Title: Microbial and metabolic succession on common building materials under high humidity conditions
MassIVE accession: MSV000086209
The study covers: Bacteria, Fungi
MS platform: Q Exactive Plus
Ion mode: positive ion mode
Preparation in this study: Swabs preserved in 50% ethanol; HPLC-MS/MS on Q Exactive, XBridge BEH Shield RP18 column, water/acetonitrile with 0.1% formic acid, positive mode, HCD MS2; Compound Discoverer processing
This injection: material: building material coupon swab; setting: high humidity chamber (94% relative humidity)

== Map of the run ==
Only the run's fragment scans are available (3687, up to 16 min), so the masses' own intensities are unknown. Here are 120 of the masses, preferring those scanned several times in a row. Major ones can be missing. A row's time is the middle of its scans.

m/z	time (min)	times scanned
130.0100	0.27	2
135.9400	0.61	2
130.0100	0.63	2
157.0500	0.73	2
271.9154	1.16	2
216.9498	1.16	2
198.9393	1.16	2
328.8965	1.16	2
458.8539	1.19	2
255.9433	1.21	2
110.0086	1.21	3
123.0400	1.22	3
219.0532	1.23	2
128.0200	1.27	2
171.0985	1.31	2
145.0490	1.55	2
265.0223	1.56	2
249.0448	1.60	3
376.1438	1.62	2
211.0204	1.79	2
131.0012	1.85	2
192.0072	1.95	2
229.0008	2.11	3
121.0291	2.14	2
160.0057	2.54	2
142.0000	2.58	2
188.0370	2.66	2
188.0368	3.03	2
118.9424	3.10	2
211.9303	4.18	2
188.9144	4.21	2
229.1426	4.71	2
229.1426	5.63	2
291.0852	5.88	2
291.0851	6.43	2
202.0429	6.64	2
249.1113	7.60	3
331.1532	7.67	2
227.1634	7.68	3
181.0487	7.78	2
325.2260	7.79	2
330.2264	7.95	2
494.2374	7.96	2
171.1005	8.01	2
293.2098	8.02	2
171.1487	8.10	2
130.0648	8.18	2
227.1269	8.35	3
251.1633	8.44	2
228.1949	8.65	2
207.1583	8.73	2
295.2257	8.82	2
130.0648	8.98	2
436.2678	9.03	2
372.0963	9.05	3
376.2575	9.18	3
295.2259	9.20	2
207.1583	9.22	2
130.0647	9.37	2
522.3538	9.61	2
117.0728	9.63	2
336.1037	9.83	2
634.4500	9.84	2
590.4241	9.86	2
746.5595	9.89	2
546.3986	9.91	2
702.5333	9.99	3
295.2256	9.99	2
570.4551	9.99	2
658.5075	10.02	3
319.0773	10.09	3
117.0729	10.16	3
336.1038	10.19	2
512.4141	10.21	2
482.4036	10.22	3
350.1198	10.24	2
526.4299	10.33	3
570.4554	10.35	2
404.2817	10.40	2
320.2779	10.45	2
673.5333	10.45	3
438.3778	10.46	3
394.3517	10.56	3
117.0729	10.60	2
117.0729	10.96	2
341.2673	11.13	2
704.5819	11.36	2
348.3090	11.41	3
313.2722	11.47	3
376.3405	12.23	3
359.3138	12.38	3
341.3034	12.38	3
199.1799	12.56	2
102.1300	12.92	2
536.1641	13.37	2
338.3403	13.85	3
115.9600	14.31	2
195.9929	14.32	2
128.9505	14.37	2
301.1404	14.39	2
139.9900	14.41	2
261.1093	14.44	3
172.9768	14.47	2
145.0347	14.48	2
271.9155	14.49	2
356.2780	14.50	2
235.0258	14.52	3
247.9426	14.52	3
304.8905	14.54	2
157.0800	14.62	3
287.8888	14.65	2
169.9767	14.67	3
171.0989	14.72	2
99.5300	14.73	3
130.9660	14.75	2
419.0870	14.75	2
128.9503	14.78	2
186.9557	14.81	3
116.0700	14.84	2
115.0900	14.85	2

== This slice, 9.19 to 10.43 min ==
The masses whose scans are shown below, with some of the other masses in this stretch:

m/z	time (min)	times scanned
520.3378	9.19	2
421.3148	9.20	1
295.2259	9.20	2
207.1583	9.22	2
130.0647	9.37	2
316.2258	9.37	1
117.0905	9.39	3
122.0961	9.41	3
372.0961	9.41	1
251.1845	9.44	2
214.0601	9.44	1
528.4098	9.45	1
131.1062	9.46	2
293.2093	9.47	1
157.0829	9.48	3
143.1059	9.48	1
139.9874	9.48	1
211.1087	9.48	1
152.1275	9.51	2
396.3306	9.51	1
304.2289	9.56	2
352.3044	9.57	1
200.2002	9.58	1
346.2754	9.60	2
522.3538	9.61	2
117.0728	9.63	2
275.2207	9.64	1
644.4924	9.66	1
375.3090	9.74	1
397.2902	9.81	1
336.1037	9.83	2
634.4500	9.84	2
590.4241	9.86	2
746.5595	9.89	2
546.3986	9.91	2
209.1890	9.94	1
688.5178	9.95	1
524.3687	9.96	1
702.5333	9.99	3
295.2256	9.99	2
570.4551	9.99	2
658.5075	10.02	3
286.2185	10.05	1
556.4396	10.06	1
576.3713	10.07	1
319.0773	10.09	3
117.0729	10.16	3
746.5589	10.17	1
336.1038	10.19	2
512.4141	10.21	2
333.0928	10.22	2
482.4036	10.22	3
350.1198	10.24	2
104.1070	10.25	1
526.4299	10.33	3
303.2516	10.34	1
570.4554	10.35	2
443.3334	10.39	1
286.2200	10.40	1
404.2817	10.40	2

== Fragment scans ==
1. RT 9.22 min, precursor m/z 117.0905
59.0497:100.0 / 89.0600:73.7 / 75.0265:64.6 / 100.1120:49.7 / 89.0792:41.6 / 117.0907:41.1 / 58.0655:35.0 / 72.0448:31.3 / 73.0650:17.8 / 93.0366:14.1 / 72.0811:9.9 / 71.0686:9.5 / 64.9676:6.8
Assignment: Best ion formula, uncertain: C6H13O2+.

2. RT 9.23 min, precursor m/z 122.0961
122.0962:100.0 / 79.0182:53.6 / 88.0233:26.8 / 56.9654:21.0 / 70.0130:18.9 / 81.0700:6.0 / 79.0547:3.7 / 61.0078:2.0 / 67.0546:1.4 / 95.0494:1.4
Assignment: Composition C8H12N+; not identified further. This scan alone may not settle the call. Much of the strong signal is not assigned to this ion.

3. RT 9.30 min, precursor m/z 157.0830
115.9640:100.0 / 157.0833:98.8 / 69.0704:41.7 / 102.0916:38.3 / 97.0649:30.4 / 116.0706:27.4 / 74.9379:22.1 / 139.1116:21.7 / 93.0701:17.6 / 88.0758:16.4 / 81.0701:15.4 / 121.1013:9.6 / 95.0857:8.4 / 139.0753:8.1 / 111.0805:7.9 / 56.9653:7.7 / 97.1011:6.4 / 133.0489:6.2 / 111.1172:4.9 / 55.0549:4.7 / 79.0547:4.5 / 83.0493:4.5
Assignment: Best ion formula, uncertain: C6H14NaO3+. This ion alone may not settle the call. Much of the strong signal is not assigned to this ion.

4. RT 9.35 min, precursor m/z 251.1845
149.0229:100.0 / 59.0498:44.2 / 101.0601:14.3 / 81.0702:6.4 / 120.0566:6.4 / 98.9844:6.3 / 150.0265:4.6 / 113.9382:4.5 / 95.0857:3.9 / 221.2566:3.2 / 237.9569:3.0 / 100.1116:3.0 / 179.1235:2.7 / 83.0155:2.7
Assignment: Fragments with one fitting formula: 81.0702 C6H9+, 59.0498 C3H7O+. Formula: undetermined. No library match.

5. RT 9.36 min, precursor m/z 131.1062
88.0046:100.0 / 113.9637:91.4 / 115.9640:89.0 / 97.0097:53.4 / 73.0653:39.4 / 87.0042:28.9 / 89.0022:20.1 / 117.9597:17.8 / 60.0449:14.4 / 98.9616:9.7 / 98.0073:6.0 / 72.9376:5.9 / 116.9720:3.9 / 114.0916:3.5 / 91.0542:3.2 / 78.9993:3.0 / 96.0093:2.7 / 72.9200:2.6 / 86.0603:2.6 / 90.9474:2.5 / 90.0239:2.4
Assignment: C7H15O2+; most likely C7H14O2 as [M+H]+. No structure assigned. Much of the strong signal is not assigned to this ion.

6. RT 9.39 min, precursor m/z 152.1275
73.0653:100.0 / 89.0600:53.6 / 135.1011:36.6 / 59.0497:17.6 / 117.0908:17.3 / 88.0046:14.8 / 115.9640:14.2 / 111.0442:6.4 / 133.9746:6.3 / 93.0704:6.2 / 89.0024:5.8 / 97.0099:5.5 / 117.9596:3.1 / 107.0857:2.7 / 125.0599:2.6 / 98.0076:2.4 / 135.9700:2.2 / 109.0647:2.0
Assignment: [M+NH4]+ of C6H14O3; a weak lead is 2-(2-Ethoxyethoxy)ethanol, CCOCCOCCO or something close to it. (p = 0.51).
Structure candidates for C6H14O3 [M+NH4]+, most likely first: 2-(2-Ethoxyethoxy)ethanol, CCOCCOCCO (0.49); none of these (0.51)
Peak assignments: 135.1011 = C6H15O3+ (NH3 lost); 117.0908 = C6H13O2+ (H2O + NH3 lost); 89.0600 = C4H9O2+; 73.0653 = C4H9O+; 59.0497 = C3H7O+

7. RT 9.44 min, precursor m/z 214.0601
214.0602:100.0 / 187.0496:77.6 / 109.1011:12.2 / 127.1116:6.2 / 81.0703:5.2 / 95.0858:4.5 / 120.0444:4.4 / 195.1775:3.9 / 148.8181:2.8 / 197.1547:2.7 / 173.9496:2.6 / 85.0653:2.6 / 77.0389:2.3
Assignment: C11H8N3O2+; most likely C11H7N3O2 as [M+H]+. No structure assigned. (p = 0.81).
Peak assignments: 214.0602 = C11H8N3O2+ precursor; 187.0496 = C10H7N2O2+ (HCN lost); 120.0444 = C7H6NO+ (C4H2N2O lost)

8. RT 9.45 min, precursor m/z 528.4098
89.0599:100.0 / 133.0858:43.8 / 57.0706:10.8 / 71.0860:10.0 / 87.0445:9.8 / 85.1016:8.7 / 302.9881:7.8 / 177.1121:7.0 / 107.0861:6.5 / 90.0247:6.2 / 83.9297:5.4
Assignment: [M+NH4]+ of C26H54O9; a weak lead is CCCCCCCCCCOCCOCCOCCOCCOCCOCCOCCOCCO or something close to it. (p = 0.69).
Peak assignments: 177.1121 = C8H17O4+; 133.0858 = C6H13O3+; 107.0861 = C8H11+; 89.0599 = C4H9O2+; 87.0445 = C4H7O2+; 85.1016 = C6H13+; 71.0860 = C5H11+; 57.0706 = C4H9+

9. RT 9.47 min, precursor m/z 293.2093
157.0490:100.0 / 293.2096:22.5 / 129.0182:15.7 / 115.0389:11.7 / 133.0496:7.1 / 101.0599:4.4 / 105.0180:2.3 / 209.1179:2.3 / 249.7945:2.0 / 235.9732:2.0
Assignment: Best ion formula, uncertain: C18H29O3+. This scan alone may not settle the call. Much of the strong signal is not assigned to this ion.

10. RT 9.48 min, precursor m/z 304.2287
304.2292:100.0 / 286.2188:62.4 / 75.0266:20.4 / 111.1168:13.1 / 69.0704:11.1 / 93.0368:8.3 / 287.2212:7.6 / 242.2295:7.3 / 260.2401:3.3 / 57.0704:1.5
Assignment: Neutral losses: H2O to 286.2188. Fragments with one fitting formula: 111.1168 C8H15+, 69.0704 C5H9+. Tentative formulas, best first: C16H34NO2S+, score 0.45. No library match.

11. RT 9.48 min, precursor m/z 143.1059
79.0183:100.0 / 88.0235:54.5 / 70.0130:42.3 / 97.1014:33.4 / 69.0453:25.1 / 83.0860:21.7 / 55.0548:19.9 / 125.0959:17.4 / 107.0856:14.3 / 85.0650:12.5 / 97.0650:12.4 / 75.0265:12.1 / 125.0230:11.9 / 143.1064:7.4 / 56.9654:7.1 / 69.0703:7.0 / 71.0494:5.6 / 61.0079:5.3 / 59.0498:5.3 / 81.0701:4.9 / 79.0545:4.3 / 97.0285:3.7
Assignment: C8H15O2+; most likely C8H14O2 as [M+H]+. No structure assigned. Much of the strong signal is not assigned to this ion.

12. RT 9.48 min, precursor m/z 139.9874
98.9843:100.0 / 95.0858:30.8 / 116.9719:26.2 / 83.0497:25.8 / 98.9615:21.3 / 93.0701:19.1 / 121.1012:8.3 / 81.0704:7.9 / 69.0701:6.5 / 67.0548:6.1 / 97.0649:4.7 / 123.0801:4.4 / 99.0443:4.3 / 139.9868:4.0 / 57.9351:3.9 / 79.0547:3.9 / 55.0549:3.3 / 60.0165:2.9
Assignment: Formula: undetermined. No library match.

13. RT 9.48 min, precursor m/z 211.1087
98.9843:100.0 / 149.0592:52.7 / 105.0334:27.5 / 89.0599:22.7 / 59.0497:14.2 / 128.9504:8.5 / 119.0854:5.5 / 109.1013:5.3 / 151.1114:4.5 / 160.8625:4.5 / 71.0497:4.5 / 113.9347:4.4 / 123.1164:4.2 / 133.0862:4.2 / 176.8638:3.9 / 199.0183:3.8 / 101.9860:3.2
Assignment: C8H20O4P+; most likely C8H19O4P as [M+H]+. No structure assigned. (p = 0.79). Likely class: Organic phosphoric acids and derivatives.
Structure candidates for C8H19O4P [M+H]+, most likely first: Di-n-butyl phosphate, CCCCOP(=O)(O)OCCCC (0.17); Octyl dihydrogen phosphate, CCCCCCCCOP(=O)(O)O (0.09); 2-Ethylhexyl dihydrogen phosphate, CCCCC(CC)COP(=O)(O)O (0.04); none of these (0.70)
Peak assignments: 109.1013 = C8H13+; 98.9843 = H4O4P+; 71.0497 = C4H7O+; 59.0497 = C3H7O+

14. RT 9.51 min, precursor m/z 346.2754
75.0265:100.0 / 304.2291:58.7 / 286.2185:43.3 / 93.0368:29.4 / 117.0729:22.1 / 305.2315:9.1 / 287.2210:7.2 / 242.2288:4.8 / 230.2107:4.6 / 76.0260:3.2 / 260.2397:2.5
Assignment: Neutral losses: C3H6 to 304.2291. Tentative formulas, best first: C19H40NO2S+, score 0.15. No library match.

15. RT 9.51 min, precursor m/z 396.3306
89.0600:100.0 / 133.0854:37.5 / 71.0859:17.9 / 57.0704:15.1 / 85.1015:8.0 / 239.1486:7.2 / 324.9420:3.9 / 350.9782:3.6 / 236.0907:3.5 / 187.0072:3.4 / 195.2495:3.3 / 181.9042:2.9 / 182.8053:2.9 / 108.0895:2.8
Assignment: [M+NH4]+ of C20H42O6; a weak lead is 2-[2-[2-[2-(2-decoxyethoxy)ethoxy]ethoxy]ethoxy]ethanol, CCCCCCCCCCOCCOCCOCCOCCOCCO or something close to it. (p = 0.63).
Peak assignments: 239.1486 = C10H23O6+; 133.0854 = C6H13O3+; 89.0600 = C4H9O2+; 85.1015 = C6H13+; 71.0859 = C5H11+; 57.0704 = C4H9+

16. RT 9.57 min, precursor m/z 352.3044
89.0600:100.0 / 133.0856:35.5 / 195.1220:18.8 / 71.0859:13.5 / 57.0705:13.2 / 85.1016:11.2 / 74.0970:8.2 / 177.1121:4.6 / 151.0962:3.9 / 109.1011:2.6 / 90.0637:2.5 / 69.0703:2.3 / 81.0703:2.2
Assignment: [M+NH4]+ of C18H38O5; a weak lead is 2-[2-[2-(2-decoxyethoxy)ethoxy]ethoxy]ethanol, CCCCCCCCCCOCCOCCOCCOCCO or something close to it. (p = 0.58).
Peak assignments: 195.1220 = C8H19O5+; 85.1016 = C6H13+; 71.0859 = C5H11+; 57.0705 = C4H9+

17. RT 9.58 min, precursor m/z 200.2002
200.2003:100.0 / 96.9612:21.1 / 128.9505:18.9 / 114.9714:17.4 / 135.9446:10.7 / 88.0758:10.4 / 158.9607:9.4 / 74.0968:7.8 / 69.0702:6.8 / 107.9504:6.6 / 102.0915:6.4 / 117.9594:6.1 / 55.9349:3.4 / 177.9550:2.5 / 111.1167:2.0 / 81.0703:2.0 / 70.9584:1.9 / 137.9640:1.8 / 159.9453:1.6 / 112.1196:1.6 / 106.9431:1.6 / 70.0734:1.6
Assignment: C12H26NO+; most likely C12H25NO as [M+H]+. No structure assigned.

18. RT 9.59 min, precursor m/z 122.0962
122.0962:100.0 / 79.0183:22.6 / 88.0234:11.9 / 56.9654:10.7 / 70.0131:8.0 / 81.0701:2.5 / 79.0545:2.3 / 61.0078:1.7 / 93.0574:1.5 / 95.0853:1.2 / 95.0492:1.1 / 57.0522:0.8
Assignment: Composition C8H12N+; not identified further. This scan alone may not settle the call.

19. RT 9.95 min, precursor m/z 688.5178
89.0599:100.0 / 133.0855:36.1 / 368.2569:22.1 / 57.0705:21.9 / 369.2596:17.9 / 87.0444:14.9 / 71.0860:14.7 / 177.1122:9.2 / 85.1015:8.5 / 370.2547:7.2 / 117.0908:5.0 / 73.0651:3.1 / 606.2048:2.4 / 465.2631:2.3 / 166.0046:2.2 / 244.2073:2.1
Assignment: Composition C34H74NO12+; not identified further. (p = 0.99).
Peak assignments: 369.2596 = C28H33+; 368.2569 = C24H34NO2+; 177.1122 = C8H17O4+; 133.0855 = C6H13O3+; 117.0908 = C6H13O2+; 89.0599 = C4H9O2+; 87.0444 = C4H7O2+; 85.1015 = C6H13+; 71.0860 = C5H11+; 57.0705 = C4H9+

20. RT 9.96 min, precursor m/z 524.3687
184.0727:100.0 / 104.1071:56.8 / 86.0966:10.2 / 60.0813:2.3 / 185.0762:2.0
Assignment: Lipid: LPC 18:0 (C26H54NO7P, [M+H]+). The spectrum gives chain length, not branching or attachment site.
Peak assignments: 184.0727 = C5H15NO4P+; 104.1071 = C5H14NO+; 86.0966 = C5H12N+

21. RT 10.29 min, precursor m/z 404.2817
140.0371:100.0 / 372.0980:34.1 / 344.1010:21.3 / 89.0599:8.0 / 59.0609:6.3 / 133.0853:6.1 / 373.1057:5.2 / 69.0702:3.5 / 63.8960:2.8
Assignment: [M+H]+ of C21H41NO4S; a weak lead is 2-[methyl-[(Z)-octadec-9-enoyl]amino]ethanesulfonic acid, CCCCCCCCC=CCCCCCCCC(=O)N(C)CCS(=O)(=O)O or something close to it. (p = 0.51).
Structure candidates for C21H41NO4S [M+H]+, most likely first: 2-[methyl-[(Z)-octadec-9-enoyl]amino]ethanesulfonic acid, CCCCCCCCC=CCCCCCCCC(=O)N(C)CCS(=O)(=O)O (0.43); none of these (0.57)
Peak assignments: 140.0371 = C3H10NO3S+

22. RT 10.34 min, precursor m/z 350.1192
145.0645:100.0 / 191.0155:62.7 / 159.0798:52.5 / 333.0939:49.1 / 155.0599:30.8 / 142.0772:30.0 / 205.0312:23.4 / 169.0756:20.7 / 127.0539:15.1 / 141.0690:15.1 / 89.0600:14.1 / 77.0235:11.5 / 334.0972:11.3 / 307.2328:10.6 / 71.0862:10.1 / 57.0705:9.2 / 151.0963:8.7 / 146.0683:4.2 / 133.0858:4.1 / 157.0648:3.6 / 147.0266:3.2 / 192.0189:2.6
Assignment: C21H20NO2S+; most likely C21H16O2S as [M+NH4]+. No structure assigned. (p = 0.97).
Structure candidates for C21H16O2S [M+NH4]+, most likely first: Cc1ccc(S(=O)(=O)c2cccc3ccccc23)c2ccccc12 (in silico) (0.08); Cc1ccc2cc(S(=O)(=O)c3ccc4ccccc4c3)ccc2c1 (in silico) (0.06); none of these (0.86)
Peak assignments: 333.0939 = C21H17O2S+ (NH3 lost); 205.0312 = C11H9O2S+; 191.0155 = C10H7O2S+; 159.0798 = C11H11O+; 145.0645 = C10H9O+; 142.0772 = C11H10+•; 141.0690 = C11H9+; 127.0539 = C10H7+; 71.0862 = C5H11+; 57.0705 = C4H9+

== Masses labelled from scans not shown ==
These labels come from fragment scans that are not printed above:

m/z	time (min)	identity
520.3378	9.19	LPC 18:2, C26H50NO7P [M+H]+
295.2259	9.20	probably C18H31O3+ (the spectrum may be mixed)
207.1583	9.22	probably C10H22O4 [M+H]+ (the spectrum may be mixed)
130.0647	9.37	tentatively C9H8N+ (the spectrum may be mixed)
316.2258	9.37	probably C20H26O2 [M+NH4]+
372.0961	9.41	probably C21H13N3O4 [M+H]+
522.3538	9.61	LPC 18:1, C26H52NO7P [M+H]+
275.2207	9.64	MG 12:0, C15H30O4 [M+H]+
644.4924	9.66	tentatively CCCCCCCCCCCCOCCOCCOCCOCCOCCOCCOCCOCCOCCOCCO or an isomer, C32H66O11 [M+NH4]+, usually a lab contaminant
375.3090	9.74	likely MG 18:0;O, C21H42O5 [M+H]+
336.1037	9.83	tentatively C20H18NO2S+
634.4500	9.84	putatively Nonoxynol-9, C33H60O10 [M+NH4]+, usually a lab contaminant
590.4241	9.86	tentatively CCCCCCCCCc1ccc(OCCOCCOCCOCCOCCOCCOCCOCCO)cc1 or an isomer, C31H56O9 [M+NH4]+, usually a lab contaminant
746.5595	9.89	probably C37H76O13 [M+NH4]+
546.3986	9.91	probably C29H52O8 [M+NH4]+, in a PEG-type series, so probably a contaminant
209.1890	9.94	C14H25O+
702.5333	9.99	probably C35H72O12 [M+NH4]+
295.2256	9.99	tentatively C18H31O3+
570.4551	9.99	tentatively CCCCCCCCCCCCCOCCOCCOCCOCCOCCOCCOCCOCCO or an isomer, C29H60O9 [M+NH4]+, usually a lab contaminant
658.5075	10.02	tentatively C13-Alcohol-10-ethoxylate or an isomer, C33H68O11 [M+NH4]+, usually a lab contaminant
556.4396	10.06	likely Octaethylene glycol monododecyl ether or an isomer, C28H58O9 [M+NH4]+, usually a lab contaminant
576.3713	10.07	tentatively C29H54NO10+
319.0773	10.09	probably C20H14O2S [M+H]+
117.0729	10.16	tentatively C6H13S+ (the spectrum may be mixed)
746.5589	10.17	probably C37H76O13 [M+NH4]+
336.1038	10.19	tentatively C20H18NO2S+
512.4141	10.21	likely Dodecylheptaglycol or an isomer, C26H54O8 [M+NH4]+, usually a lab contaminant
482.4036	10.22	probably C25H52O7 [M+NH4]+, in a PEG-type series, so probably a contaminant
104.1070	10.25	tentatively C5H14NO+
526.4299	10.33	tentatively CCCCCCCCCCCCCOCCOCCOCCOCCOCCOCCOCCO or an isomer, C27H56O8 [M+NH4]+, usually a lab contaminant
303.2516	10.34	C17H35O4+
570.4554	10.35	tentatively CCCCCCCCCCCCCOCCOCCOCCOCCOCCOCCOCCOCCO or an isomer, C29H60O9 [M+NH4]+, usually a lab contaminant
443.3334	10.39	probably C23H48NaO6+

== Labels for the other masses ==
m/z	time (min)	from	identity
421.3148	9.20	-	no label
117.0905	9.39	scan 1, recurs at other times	tentatively C6H13O2+ (perhaps background, or a peak's tail)
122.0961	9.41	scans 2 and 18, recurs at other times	probably C8H12N+ (the spectrum may be mixed) (perhaps background, or a peak's tail)
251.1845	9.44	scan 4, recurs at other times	no label (perhaps background, or a peak's tail)
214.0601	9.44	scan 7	probably C11H7N3O2 [M+H]+
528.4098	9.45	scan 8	tentatively CCCCCCCCCCOCCOCCOCCOCCOCCOCCOCCOCCO or an isomer, C26H54O9 [M+NH4]+, usually a lab contaminant
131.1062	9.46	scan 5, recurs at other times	probably C7H14O2 [M+H]+ (the spectrum may be mixed) (perhaps background, or a peak's tail)
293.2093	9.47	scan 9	tentatively C18H29O3+ (the spectrum may be mixed)
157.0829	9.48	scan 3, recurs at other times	tentatively C6H14NaO3+ (the spectrum may be mixed) (perhaps background, or a peak's tail)
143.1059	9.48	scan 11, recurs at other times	probably C8H14O2 [M+H]+ (the spectrum may be mixed) (perhaps background, or a peak's tail)
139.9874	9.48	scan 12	no label
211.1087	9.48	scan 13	probably C8H19O4P [M+H]+
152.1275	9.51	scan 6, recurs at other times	tentatively 2-(2-Ethoxyethoxy)ethanol or an isomer, C6H14O3 [M+NH4]+, usually a lab contaminant (perhaps background, or a peak's tail)
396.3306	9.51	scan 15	tentatively 2-[2-[2-[2-(2-decoxyethoxy)ethoxy]ethoxy]ethoxy]ethanol or an isomer, C20H42O6 [M+NH4]+, usually a lab contaminant
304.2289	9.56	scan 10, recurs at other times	no label (perhaps background, or a peak's tail)
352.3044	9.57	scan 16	tentatively 2-[2-[2-(2-decoxyethoxy)ethoxy]ethoxy]ethanol or an isomer, C18H38O5 [M+NH4]+, usually a lab contaminant
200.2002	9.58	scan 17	probably C12H25NO [M+H]+
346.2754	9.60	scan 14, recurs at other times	no label (perhaps background, or a peak's tail)
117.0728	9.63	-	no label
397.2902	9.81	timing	probably [M+Na]+ of the molecule that gives 375.3090 (likely MG 18:0;O)
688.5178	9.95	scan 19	C34H74NO12+, in a PEG-type series, so probably a contaminant
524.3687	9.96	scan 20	LPC 18:0, C26H54NO7P [M+H]+
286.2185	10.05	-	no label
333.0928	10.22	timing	probably [M+H]+ of the molecule that gives 350.1198 (C21H16O2S)
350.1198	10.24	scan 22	probably C21H16O2S [M+NH4]+
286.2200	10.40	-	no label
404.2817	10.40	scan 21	tentatively 2-[methyl-[(Z)-octadec-9-enoyl]amino]ethanesulfonic acid or an isomer, C21H41NO4S [M+H]+, usually a lab contaminant

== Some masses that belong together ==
- At 9.74 min, 2 masses probably come from one molecule, likely MG 18:0;O (C21H42O5): 375.3090 [M+H]+ and 397.2902 [M+Na]+.
- At 10.24 min, 2 masses probably come from one molecule, C21H16O2S: 350.1198 [M+NH4]+ and 333.0928 [M+H]+.